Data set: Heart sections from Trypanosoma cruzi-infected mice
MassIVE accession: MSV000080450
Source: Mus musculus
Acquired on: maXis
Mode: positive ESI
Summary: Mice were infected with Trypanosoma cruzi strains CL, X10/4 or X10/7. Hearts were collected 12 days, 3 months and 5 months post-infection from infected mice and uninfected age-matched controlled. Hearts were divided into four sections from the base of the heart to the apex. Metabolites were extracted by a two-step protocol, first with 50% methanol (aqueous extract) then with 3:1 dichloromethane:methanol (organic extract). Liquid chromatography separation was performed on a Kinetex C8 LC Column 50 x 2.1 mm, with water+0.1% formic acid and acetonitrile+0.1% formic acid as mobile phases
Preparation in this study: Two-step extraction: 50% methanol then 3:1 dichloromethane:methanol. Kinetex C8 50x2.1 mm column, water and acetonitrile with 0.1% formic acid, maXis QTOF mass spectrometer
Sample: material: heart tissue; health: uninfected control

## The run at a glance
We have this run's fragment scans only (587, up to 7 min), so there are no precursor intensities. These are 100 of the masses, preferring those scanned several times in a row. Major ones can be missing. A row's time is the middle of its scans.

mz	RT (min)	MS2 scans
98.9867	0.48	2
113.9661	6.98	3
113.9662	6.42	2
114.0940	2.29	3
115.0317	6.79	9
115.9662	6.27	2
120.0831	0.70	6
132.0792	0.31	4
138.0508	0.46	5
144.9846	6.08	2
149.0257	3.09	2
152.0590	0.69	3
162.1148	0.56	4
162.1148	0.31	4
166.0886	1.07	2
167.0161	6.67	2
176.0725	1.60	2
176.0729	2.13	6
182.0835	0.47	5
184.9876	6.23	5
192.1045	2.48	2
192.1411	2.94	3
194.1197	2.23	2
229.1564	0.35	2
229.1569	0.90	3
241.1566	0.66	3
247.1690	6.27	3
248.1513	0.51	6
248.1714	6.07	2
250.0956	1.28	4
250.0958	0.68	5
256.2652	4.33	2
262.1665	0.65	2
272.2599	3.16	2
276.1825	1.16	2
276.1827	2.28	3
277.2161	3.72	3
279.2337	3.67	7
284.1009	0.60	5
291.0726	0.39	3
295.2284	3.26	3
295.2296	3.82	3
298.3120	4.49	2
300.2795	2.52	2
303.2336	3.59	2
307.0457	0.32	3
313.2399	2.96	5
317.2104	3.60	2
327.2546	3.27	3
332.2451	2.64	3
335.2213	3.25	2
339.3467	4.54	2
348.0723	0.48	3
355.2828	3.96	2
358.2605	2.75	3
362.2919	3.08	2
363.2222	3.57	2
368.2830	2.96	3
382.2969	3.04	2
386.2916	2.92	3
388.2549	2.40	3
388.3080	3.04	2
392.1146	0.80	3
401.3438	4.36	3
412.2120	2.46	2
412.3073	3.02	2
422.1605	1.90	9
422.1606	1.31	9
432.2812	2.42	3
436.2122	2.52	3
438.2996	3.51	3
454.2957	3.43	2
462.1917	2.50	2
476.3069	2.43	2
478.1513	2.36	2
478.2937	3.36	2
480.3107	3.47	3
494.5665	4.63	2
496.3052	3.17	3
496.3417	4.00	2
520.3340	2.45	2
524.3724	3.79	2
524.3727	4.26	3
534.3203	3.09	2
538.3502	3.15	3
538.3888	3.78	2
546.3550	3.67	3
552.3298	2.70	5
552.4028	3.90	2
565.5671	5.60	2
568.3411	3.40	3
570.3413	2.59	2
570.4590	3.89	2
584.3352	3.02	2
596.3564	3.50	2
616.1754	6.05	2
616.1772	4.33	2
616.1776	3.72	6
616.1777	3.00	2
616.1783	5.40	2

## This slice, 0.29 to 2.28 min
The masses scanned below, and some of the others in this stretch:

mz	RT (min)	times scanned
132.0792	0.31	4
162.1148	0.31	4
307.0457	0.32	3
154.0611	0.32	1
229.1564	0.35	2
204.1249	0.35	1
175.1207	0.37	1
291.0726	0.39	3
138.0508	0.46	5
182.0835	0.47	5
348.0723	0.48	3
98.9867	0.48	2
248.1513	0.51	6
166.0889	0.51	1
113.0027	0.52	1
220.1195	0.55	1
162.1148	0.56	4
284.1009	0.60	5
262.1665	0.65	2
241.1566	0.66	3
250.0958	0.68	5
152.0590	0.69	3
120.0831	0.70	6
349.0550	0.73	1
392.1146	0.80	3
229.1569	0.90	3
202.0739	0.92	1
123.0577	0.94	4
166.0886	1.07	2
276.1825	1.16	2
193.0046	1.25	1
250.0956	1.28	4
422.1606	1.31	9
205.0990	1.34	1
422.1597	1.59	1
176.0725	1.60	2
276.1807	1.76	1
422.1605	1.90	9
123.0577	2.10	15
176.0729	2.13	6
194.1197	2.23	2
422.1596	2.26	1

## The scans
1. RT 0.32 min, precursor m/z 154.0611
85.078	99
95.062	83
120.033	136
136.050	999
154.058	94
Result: Likely formula C6H7N3O2 ([M+H]+, ion C6H8N3O2+).
Fragment ions: 95.062: C5H7N2+ loss of CHNO2 | 136.050: C6H6N3O+ loss of H2O
Possible structures for C6H7N3O2 [M+H]+ (probability): 2-Amino-4-methylpyrimidine-5-carboxylic acid, Cc1nc(N)ncc1C(=O)O: 0.07 | 4-amino-6-methylpyrimidine-5-carboxylic acid, Cc1ncnc(N)c1C(=O)O: 0.07 | none of these: 0.86

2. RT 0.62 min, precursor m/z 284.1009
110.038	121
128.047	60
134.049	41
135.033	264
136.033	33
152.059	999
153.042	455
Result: Likely formula C10H13N5O5 ([M+H]+, ion C10H14N5O5+). Class: Purine nucleosides.
Possible structures for C10H13N5O5 [M+H]+ (probability): Guanosine, Nc1nc2c(ncn2C2OC(CO)C(O)C2O)c(=O)[nH]1: 0.42 | none of these: 0.58

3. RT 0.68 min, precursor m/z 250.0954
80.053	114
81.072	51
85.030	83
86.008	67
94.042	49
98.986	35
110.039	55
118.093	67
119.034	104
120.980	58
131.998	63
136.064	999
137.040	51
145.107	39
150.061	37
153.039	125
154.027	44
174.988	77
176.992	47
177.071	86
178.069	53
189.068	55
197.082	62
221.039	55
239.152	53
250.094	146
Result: Likely formula C10H11N5O3 ([M+H]+, ion C10H12N5O3+). A better scan would help confirm this.
Fragment ions: 119.034: C5H3N4+ | 153.039: C5H5N4O2+ loss of C5H7NO | 250.094: C10H12N5O3+ (precursor)

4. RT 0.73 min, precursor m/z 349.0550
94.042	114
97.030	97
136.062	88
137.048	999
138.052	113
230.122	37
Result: Likely Inosine-5'-monophosphate, O=c1nc[nH]c2c1ncn2C1OC(COP(=O)(O)O)C(O)C1O (C10H13N4O8P, [M+H]+).
Fragment ions: 136.062: C4H10NO4+
Possible structures for C10H13N4O8P [M+H]+ (probability): Inosine-5'-monophosphate, O=c1nc[nH]c2c1ncn2C1OC(COP(=O)(O)O)C(O)C1O: 0.81 | none of these: 0.19

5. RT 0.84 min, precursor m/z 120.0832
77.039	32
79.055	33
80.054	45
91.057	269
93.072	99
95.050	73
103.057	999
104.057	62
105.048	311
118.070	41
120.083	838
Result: Best ion formula, uncertain: C5H14NS+. The call may need more than this one scan.
Fragment ions: 91.057: C4H11S+ loss of CH3N | 103.057: C5H11S+ loss of NH3 | 120.083: C5H14NS+ (precursor)

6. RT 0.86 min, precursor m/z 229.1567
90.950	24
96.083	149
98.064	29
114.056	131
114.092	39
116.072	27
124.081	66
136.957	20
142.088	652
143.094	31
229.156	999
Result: Best ion formula, uncertain: C11H21N2O3+. A better scan would help confirm this.

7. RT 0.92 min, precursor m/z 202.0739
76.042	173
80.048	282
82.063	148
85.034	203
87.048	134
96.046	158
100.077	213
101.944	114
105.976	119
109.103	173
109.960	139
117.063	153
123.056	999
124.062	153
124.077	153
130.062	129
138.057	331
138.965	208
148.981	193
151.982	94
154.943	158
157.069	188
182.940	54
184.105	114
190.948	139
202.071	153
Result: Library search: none. No formula scored well. Losses from the precursor: CH2O2 + H2O to 138.057. By mass alone: 100.077 C5H10NO+, 96.046 C5H6NO+.

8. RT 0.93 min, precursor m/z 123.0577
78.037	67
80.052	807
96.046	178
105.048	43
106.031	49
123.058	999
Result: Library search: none. No formula scored well. Losses from the precursor: HCN to 96.046, HNCO to 80.052.

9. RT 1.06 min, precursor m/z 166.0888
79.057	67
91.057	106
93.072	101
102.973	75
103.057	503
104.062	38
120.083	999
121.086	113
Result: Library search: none. Formula candidates: C6H16NO2S+, score 0.12. Losses from the precursor: CH2O2 to 120.083, C2H5NO2 to 91.057.

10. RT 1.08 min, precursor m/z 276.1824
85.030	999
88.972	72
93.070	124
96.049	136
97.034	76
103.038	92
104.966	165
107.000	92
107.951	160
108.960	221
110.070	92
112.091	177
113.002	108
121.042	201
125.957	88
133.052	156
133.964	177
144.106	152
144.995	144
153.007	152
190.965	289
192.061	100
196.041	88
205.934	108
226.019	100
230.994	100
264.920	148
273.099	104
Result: Best ion formula, uncertain: C13H26NO5+. A better scan would help confirm this. Some main peaks are unassigned, so the spectrum may be mixed.

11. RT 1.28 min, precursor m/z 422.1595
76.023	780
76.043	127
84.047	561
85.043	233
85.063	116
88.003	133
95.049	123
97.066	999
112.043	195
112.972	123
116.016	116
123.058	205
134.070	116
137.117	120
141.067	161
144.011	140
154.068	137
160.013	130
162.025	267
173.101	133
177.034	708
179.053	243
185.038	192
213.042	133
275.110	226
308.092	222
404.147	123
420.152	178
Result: Likely formula C16H27N3O8S ([M+H]+, ion C16H28N3O8S+). A better scan would help confirm this.
Fragment ions: 88.003: C2H2NO3+ | 95.049: C6H7O+ | 97.066: C6H9O+ | 116.016: C4H6NOS+ | 123.058: C3H11N2OS+ | 134.070: C7H8N3+ | 141.067: C6H9N2O2+ | 144.011: C5H6NO2S+ | 154.068: C8H12NS+ | 173.101: C9H17OS+ | 179.053: C10H11OS+ | 275.110: C12H19O7+ | 404.147: C16H26N3O7S+ loss of H2O

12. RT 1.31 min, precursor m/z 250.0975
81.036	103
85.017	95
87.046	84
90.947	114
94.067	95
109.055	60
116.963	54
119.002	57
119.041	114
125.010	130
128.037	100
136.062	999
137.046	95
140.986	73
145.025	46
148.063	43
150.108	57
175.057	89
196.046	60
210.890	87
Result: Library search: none. No formula scored well. By mass alone: 94.067 C6H8N+, 87.046 C4H7O2+.

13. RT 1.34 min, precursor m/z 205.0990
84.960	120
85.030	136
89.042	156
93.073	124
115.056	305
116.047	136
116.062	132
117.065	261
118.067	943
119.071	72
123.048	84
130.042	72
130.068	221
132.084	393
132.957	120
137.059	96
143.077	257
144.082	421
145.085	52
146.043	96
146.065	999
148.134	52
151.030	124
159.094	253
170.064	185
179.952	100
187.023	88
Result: Likely formula C11H12N2O2 ([M+H]+, ion C11H13N2O2+). Some main peaks are unassigned, so the spectrum may be mixed.

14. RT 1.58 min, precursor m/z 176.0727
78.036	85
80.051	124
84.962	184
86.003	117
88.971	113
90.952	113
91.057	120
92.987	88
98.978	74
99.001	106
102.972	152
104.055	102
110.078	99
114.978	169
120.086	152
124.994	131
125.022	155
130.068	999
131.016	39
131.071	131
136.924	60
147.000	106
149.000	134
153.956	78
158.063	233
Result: The ion is C10H10NO2+. A better scan would help confirm this. Some main peaks are unassigned, so the spectrum may be mixed.

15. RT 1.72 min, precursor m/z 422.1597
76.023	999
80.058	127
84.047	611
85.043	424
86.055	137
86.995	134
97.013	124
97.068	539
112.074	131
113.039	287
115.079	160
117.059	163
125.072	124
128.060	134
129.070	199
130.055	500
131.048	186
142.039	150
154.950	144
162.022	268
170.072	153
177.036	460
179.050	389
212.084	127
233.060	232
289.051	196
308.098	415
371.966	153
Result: Likely formula C16H27N3O8S ([M+H]+, ion C16H28N3O8S+). Class: Carboxylic acids and derivatives.
Fragment ions: 112.074: C6H10NO+ | 113.039: C9H5+ | 125.072: C6H9N2O+ | 129.070: C10H9+ | 162.022: C5H8NO3S+ | 170.072: C10H8N3+ | 233.060: C8H13N2O4S+ | 308.098: C15H18NO4S+
Possible structures for C16H27N3O8S [M+H]+ (probability): CCC(O)C(CC=O)SCC(NC(=O)CCC(N)C(=O)O)C(=O)NCC(=O)O (in silico): 0.12 | none of these: 0.88

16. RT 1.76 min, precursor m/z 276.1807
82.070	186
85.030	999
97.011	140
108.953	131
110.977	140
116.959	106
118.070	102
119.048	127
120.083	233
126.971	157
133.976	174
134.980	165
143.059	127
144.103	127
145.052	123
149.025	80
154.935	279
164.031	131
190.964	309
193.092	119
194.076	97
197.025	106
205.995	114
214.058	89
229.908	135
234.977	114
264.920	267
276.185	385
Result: Best ion formula, uncertain: C13H26NO5+. A better scan would help confirm this. Some main peaks are unassigned, so the spectrum may be mixed.

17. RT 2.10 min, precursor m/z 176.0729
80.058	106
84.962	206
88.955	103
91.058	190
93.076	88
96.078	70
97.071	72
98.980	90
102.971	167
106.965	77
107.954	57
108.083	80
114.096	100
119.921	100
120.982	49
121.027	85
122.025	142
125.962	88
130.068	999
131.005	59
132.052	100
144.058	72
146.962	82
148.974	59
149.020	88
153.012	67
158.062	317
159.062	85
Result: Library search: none. Formula candidates: C7H14NO2S+, score 0.54. If right, neutral C7H13NO2S, [M+H]+. Assuming C7H14NO2S+: assigned product ions: 158.062 C7H12NOS+, 130.068 C6H12NS+, 91.058 C4H11S+. Losses from the precursor: H2O to 158.062, CH2O2 to 130.068.

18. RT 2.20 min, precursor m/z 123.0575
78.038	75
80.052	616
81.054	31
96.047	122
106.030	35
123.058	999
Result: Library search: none. No formula scored well. Losses from the precursor: HCN to 96.047, HNCO to 80.052.

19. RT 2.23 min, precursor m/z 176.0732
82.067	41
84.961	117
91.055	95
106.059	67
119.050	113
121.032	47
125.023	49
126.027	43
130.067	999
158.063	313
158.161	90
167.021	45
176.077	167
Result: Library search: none. Formula candidates: C7H14NO2S+, score 0.85. If right, neutral C7H13NO2S, [M+H]+. Assuming C7H14NO2S+: peaks explained: 158.063 C7H12NOS+, 130.067 C6H12NS+, 121.032 C4H9O2S+, 91.055 C7H7+, 82.067 C5H8N+. Losses from the precursor: H2O to 158.063, CH2O2 to 130.067.

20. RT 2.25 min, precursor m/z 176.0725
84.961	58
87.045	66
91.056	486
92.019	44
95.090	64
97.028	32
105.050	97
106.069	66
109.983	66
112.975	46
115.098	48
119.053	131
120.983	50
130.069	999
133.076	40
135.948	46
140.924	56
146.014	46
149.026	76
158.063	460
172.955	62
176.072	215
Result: The ion is C10H10NO2+. A better scan would help confirm this.

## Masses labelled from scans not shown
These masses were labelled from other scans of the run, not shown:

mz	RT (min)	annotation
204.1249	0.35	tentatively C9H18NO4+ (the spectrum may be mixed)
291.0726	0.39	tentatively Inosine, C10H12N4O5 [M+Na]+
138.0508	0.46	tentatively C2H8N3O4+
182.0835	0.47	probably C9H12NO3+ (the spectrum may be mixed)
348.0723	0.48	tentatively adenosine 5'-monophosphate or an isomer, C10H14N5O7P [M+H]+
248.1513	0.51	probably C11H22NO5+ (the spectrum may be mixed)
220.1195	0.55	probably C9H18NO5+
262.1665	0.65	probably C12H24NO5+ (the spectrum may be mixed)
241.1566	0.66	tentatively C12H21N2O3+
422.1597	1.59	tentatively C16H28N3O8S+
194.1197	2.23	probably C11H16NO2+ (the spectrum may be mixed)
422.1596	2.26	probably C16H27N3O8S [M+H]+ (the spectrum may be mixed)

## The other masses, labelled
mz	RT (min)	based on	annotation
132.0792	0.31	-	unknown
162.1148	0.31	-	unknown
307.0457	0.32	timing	probably [M+K]+ of the molecule that gives 291.0726 (tentatively Inosine)
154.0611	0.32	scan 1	probably C6H7N3O2 [M+H]+
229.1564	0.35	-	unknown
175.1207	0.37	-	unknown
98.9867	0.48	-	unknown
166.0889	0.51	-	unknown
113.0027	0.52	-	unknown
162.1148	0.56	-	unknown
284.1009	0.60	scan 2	probably C10H13N5O5 [M+H]+
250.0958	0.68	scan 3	probably C10H11N5O3 [M+H]+
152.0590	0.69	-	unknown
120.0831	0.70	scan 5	tentatively C5H14NS+
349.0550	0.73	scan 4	likely Inosine-5'-monophosphate, C10H13N4O8P [M+H]+
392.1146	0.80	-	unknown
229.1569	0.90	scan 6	tentatively C11H21N2O3+
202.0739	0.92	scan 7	unknown
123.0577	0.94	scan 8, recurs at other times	unknown (perhaps background, or a peak's tail)
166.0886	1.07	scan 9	unknown
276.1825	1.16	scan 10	tentatively C13H26NO5+ (the spectrum may be mixed)
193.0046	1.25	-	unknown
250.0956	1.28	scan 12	unknown
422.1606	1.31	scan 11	probably C16H27N3O8S [M+H]+
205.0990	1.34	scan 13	probably C11H12N2O2 [M+H]+ (the spectrum may be mixed)
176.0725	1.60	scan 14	probably C10H10NO2+ (the spectrum may be mixed)
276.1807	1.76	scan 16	tentatively C13H26NO5+ (the spectrum may be mixed)
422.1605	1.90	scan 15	probably C16H27N3O8S [M+H]+
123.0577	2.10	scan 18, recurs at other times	unknown (perhaps background, or a peak's tail)
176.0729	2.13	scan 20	probably C10H10NO2+

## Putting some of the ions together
- At 0.39 min, 2 masses probably come from one molecule, tentatively Inosine (C10H12N4O5): 291.0726 [M+Na]+ and 307.0457 [M+K]+.